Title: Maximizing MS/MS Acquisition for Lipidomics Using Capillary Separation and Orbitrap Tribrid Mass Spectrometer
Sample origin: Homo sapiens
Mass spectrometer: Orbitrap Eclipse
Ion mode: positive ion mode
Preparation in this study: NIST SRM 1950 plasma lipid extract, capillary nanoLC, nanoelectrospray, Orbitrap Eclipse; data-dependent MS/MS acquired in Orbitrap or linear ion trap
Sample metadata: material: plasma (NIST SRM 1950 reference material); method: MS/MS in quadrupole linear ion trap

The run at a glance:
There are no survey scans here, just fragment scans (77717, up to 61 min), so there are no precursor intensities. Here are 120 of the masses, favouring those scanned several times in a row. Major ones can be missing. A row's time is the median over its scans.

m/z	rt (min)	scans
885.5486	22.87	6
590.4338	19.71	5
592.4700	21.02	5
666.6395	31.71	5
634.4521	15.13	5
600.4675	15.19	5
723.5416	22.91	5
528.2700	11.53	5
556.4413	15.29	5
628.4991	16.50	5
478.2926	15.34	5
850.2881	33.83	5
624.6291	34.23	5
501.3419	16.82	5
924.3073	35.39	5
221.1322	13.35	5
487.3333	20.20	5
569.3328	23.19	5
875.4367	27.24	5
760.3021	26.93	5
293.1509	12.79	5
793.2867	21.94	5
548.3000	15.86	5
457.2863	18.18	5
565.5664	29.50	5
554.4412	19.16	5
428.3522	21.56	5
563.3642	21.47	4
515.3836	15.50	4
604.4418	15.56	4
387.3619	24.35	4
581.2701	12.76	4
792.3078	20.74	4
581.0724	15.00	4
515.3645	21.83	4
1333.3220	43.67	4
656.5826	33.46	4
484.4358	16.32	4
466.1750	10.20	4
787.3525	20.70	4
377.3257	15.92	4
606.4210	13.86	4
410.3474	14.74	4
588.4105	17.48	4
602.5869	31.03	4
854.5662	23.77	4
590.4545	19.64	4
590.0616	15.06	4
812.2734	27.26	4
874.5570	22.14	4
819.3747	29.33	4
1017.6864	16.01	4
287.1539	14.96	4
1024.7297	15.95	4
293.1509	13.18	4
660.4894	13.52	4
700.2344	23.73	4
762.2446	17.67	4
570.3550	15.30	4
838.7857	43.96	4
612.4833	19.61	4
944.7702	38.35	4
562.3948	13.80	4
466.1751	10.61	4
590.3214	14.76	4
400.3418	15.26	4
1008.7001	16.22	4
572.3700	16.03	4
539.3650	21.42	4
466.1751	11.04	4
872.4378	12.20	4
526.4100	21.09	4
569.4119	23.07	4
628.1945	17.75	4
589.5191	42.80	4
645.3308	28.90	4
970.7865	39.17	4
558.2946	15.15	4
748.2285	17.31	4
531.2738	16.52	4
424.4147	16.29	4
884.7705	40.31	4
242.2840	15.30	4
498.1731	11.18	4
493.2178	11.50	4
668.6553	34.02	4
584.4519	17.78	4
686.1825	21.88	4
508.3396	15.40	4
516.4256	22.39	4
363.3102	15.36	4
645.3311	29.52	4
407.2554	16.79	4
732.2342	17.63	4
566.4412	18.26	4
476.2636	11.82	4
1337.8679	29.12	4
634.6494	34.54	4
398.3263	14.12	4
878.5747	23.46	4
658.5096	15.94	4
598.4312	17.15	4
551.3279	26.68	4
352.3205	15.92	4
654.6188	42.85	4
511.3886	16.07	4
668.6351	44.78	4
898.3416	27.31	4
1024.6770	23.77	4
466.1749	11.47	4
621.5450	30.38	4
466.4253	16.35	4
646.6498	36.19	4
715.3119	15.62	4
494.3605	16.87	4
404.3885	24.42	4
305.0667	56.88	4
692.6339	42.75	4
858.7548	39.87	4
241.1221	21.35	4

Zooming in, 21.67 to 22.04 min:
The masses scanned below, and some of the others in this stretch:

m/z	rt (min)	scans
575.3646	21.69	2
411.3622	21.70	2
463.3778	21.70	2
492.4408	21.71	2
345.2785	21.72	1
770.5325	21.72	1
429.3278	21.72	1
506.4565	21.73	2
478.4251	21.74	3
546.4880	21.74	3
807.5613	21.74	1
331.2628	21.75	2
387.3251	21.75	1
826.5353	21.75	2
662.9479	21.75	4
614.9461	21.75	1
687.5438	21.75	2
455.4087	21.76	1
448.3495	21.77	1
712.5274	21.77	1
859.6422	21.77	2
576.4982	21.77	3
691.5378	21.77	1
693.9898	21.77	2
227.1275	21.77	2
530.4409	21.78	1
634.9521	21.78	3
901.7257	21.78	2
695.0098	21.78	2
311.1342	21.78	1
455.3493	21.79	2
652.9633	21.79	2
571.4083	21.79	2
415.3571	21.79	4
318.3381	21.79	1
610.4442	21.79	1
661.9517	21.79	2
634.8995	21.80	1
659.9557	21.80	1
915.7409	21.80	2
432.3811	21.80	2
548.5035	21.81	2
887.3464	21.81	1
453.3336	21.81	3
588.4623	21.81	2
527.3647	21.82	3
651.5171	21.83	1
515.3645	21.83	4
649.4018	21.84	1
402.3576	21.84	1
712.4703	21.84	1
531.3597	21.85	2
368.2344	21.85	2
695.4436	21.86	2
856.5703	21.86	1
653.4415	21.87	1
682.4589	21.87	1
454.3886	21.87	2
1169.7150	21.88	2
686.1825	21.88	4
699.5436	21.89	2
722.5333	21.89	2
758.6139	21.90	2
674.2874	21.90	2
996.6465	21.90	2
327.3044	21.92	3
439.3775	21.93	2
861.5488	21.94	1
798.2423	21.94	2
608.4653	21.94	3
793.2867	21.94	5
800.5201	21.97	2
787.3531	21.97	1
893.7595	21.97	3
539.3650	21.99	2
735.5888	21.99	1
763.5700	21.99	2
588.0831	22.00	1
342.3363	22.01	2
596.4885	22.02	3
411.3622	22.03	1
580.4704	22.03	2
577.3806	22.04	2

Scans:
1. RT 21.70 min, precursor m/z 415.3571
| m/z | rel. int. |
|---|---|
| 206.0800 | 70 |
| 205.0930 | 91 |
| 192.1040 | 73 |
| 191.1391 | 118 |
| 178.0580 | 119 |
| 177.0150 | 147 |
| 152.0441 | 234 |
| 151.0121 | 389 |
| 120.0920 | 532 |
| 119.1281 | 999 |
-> Ion formula C28H47O2+; adduct and structure open. This scan alone may not settle the call. Some main peaks are unassigned, so the spectrum may be mixed.

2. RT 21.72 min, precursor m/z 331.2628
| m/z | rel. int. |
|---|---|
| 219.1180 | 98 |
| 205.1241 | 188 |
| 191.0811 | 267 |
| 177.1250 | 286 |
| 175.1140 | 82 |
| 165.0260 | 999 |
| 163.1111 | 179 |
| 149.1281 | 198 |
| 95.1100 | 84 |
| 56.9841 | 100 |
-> Unassigned.

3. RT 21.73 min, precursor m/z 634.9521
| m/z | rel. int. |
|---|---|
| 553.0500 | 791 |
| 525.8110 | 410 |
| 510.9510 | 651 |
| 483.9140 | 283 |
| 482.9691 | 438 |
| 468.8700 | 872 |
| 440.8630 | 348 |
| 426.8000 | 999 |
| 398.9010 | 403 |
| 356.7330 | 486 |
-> Likely inorganic or metal-containing ion.

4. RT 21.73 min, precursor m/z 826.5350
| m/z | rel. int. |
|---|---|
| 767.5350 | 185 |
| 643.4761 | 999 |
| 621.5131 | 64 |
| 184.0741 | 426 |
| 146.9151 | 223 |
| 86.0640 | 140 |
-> Ion formula C46H78NNaO8P+; adduct and structure open. This scan alone may not settle the call.

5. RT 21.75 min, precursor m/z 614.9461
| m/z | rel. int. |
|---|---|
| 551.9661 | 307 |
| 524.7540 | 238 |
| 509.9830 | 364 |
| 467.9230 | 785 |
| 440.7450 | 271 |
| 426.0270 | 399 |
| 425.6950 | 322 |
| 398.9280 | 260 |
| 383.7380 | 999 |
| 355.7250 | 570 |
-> Likely inorganic or metal-containing ion.

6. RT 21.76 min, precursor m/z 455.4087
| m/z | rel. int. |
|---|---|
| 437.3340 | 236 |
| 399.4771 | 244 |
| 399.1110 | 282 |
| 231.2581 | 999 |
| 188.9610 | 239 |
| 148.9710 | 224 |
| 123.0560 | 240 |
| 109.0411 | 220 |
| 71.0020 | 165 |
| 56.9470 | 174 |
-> Unassigned.

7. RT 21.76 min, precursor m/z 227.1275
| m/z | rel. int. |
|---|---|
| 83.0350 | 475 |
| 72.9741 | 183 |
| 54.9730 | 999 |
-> Ion formula C12H19O4+; adduct and structure open. This scan alone may not settle the call. Some main peaks are unassigned, so the spectrum may be mixed.

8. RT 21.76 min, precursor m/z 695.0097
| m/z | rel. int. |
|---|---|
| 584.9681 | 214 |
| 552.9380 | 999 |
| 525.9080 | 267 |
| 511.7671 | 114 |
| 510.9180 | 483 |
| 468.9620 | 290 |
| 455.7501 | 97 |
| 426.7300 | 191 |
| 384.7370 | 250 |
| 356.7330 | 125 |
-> Likely inorganic or metal-containing ion.

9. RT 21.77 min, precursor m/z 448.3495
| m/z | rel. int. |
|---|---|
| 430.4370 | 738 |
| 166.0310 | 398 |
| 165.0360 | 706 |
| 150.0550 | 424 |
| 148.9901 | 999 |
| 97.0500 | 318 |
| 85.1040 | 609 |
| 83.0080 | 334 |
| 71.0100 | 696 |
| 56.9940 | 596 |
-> Unassigned.

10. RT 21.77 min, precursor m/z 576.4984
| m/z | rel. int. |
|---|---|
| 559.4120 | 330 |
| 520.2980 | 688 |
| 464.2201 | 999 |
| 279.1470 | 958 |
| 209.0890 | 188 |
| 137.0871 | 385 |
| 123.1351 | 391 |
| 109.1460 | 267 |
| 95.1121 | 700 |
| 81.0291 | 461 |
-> Ion formula C36H66NO4+; adduct and structure open. This scan alone may not settle the call. Some main peaks are unassigned, so the spectrum may be mixed.

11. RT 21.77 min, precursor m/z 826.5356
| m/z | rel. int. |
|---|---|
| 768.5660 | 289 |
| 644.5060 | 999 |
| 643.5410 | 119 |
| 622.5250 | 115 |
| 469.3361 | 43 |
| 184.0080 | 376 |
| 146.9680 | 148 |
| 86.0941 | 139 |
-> Ion formula C46H78NNaO8P+; adduct and structure open. This scan alone may not settle the call.

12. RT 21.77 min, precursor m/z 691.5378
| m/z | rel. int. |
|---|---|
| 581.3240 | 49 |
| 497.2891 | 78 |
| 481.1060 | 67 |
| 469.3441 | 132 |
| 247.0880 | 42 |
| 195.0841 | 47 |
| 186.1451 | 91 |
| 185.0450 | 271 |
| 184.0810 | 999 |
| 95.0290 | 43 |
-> Ion formula probably C37H76N2O7P+. This scan alone may not settle the call.

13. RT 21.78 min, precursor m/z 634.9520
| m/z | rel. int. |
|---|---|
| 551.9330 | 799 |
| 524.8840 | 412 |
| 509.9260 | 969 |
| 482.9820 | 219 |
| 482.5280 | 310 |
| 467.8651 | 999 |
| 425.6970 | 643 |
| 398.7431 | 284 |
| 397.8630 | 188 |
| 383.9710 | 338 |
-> Likely inorganic or metal-containing ion.

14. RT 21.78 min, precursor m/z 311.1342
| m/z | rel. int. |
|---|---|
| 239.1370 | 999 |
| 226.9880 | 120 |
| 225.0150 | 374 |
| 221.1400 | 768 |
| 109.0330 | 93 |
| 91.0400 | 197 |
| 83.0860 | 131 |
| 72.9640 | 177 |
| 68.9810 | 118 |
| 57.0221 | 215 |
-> Likely metal adduct ion. This scan alone may not settle the call.

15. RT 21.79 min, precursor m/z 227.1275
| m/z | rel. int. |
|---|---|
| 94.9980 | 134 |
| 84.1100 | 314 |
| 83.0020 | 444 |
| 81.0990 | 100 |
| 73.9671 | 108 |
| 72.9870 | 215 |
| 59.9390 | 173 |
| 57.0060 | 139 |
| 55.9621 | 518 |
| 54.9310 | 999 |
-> Ion formula C12H19O4+; adduct and structure open. This scan alone may not settle the call. Some main peaks are unassigned, so the spectrum may be mixed.

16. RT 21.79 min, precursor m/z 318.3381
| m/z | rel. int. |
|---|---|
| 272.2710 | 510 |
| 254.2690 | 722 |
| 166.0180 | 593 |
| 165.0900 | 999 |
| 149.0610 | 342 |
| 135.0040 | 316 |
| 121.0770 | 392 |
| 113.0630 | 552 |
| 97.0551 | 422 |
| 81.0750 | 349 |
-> Unknown.

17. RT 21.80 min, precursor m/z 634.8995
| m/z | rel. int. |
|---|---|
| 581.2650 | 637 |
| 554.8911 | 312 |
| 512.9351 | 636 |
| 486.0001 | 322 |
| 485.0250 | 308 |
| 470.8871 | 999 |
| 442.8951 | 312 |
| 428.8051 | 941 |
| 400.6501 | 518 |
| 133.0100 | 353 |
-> Likely inorganic or metal-containing ion.

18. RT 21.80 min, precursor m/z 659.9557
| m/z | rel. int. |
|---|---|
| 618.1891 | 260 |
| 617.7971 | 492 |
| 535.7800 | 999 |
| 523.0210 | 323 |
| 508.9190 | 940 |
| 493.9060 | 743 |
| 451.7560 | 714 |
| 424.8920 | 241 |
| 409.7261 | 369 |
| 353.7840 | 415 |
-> Likely inorganic or metal-containing ion.

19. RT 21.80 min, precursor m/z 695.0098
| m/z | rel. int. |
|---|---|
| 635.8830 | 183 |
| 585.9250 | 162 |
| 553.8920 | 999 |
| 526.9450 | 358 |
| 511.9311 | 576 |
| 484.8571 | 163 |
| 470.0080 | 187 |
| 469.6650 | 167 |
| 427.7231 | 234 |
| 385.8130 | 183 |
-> Likely inorganic or metal-containing ion.

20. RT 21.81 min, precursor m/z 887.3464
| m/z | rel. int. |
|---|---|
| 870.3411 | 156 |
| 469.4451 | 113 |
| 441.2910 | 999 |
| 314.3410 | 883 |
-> Ion formula probably C46H56NaO16+. This scan alone may not settle the call. Some main peaks are unassigned, so the spectrum may be mixed.

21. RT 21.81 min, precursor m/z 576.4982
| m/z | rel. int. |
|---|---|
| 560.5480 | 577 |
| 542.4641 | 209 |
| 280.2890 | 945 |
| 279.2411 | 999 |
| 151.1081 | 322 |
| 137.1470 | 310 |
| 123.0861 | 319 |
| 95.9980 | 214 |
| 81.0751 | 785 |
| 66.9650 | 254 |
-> Ion formula C36H66NO4+; adduct and structure open. This scan alone may not settle the call. Some main peaks are unassigned, so the spectrum may be mixed.

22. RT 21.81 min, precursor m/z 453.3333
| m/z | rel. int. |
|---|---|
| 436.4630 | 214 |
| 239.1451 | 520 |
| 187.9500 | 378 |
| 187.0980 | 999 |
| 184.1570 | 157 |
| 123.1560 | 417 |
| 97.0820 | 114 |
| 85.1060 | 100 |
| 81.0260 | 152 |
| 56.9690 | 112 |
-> Ion formula probably C28H46NaO3+. Another ion of the same compound would help confirm this. Some main peaks are unassigned, so the spectrum may be mixed.

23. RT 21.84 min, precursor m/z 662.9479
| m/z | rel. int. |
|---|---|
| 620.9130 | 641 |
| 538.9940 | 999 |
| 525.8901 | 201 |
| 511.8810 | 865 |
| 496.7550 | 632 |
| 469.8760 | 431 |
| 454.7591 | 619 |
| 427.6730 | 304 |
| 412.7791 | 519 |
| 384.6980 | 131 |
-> Likely inorganic or metal-containing ion.

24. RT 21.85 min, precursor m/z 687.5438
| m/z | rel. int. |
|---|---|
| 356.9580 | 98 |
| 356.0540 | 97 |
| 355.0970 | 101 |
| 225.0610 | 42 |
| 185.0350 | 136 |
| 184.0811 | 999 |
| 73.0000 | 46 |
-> Ion formula probably C38H76N2O6P+.

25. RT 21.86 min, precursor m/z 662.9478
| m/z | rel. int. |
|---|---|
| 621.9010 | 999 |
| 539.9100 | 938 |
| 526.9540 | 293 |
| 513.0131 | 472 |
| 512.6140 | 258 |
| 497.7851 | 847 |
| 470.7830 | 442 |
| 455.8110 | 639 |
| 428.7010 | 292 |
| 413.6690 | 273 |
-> Likely inorganic or metal-containing ion.

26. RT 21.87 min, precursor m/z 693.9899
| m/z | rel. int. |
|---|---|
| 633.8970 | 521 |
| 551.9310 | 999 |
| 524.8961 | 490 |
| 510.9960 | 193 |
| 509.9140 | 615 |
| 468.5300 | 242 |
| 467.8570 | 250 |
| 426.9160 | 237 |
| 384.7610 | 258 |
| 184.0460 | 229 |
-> Likely inorganic or metal-containing ion.

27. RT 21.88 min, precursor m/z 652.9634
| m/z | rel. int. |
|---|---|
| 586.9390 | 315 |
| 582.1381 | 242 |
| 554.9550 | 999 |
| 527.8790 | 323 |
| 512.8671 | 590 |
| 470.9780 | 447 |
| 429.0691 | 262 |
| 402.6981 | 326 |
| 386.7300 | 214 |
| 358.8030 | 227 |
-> Likely inorganic or metal-containing ion.

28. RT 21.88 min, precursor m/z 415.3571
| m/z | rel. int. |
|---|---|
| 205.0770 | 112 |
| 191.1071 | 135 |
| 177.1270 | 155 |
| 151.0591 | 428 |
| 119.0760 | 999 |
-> Ion formula C28H47O2+; adduct and structure open. This scan alone may not settle the call. Some main peaks are unassigned, so the spectrum may be mixed.

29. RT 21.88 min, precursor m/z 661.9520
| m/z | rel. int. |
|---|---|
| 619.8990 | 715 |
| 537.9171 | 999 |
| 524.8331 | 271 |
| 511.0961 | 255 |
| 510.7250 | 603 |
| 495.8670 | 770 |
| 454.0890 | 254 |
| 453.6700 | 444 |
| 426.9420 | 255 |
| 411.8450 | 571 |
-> Likely inorganic or metal-containing ion.

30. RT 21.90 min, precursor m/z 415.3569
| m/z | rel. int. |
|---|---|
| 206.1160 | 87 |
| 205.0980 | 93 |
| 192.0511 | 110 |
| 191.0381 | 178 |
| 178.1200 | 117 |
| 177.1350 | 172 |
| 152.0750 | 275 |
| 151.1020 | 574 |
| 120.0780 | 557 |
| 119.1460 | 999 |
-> Ion formula C28H47O2+; adduct and structure open. This scan alone may not settle the call. Some main peaks are unassigned, so the spectrum may be mixed.

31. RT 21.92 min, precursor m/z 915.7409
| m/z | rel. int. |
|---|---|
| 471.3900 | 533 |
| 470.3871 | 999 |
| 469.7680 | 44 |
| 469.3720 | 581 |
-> Ion formula probably C58H100NaO6+. Another ion of the same compound would help confirm this.

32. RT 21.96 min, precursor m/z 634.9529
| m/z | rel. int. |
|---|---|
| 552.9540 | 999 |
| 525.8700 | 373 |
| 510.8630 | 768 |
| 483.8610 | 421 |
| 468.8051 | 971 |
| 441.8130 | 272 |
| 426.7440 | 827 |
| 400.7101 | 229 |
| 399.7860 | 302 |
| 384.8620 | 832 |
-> Likely inorganic or metal-containing ion.

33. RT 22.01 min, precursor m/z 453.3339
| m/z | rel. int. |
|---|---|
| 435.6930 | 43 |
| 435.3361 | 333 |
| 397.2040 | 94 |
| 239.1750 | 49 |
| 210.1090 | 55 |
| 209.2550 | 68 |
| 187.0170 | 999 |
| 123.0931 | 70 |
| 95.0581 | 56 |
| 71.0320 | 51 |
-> Ion formula C28H46NaO3+; adduct and structure open. Another ion of the same compound would help confirm this.

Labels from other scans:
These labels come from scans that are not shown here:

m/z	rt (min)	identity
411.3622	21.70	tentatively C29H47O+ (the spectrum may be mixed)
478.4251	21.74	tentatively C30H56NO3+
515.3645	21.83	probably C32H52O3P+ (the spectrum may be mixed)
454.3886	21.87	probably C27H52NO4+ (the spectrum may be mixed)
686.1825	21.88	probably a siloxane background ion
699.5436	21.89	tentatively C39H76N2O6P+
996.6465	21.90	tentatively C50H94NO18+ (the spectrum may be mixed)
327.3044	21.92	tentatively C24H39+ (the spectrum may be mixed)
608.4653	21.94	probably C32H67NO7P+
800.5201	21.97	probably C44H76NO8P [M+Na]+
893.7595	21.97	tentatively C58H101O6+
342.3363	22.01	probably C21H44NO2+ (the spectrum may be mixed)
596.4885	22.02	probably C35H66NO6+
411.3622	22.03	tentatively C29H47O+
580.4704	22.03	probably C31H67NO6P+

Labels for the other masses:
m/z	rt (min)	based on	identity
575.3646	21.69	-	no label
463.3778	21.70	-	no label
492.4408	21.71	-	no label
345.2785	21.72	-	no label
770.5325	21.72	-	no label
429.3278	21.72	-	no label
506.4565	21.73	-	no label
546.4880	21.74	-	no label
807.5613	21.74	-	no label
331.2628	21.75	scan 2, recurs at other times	no label (perhaps background, or a peak's tail)
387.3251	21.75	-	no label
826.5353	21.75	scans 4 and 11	probably C46H78NNaO8P+
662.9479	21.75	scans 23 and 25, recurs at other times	probably an inorganic or metal-containing ion (perhaps background, or a peak's tail)
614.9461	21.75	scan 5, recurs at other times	probably an inorganic or metal-containing ion (perhaps background, or a peak's tail)
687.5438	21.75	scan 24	tentatively C38H76N2O6P+
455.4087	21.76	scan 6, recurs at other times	no label (perhaps background, or a peak's tail)
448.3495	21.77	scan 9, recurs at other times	no label (perhaps background, or a peak's tail)
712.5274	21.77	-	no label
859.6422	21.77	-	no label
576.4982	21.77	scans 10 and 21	probably C36H66NO4+ (the spectrum may be mixed)
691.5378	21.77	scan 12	tentatively C37H76N2O7P+
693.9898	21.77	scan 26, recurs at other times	probably an inorganic or metal-containing ion (perhaps background, or a peak's tail)
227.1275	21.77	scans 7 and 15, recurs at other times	probably C12H19O4+ (the spectrum may be mixed) (perhaps background, or a peak's tail)
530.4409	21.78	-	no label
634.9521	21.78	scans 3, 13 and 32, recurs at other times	probably an inorganic or metal-containing ion (perhaps background, or a peak's tail)
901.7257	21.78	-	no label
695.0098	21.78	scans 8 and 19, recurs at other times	probably an inorganic or metal-containing ion (perhaps background, or a peak's tail)
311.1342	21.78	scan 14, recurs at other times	probably a metal adduct ion (perhaps background, or a peak's tail)
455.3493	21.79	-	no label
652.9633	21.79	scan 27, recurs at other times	probably an inorganic or metal-containing ion (perhaps background, or a peak's tail)
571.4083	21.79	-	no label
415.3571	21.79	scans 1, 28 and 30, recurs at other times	probably C28H47O2+ (the spectrum may be mixed) (perhaps background, or a peak's tail)
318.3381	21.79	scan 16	no label
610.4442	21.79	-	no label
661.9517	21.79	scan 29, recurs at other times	probably an inorganic or metal-containing ion (perhaps background, or a peak's tail)
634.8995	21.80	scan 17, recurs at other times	probably an inorganic or metal-containing ion (perhaps background, or a peak's tail)
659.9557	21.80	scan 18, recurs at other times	probably an inorganic or metal-containing ion (perhaps background, or a peak's tail)
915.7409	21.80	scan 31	tentatively C58H100NaO6+
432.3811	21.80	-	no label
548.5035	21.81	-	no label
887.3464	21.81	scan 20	tentatively C46H56NaO16+ (the spectrum may be mixed)
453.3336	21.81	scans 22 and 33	tentatively C28H46NaO3+ (the spectrum may be mixed)
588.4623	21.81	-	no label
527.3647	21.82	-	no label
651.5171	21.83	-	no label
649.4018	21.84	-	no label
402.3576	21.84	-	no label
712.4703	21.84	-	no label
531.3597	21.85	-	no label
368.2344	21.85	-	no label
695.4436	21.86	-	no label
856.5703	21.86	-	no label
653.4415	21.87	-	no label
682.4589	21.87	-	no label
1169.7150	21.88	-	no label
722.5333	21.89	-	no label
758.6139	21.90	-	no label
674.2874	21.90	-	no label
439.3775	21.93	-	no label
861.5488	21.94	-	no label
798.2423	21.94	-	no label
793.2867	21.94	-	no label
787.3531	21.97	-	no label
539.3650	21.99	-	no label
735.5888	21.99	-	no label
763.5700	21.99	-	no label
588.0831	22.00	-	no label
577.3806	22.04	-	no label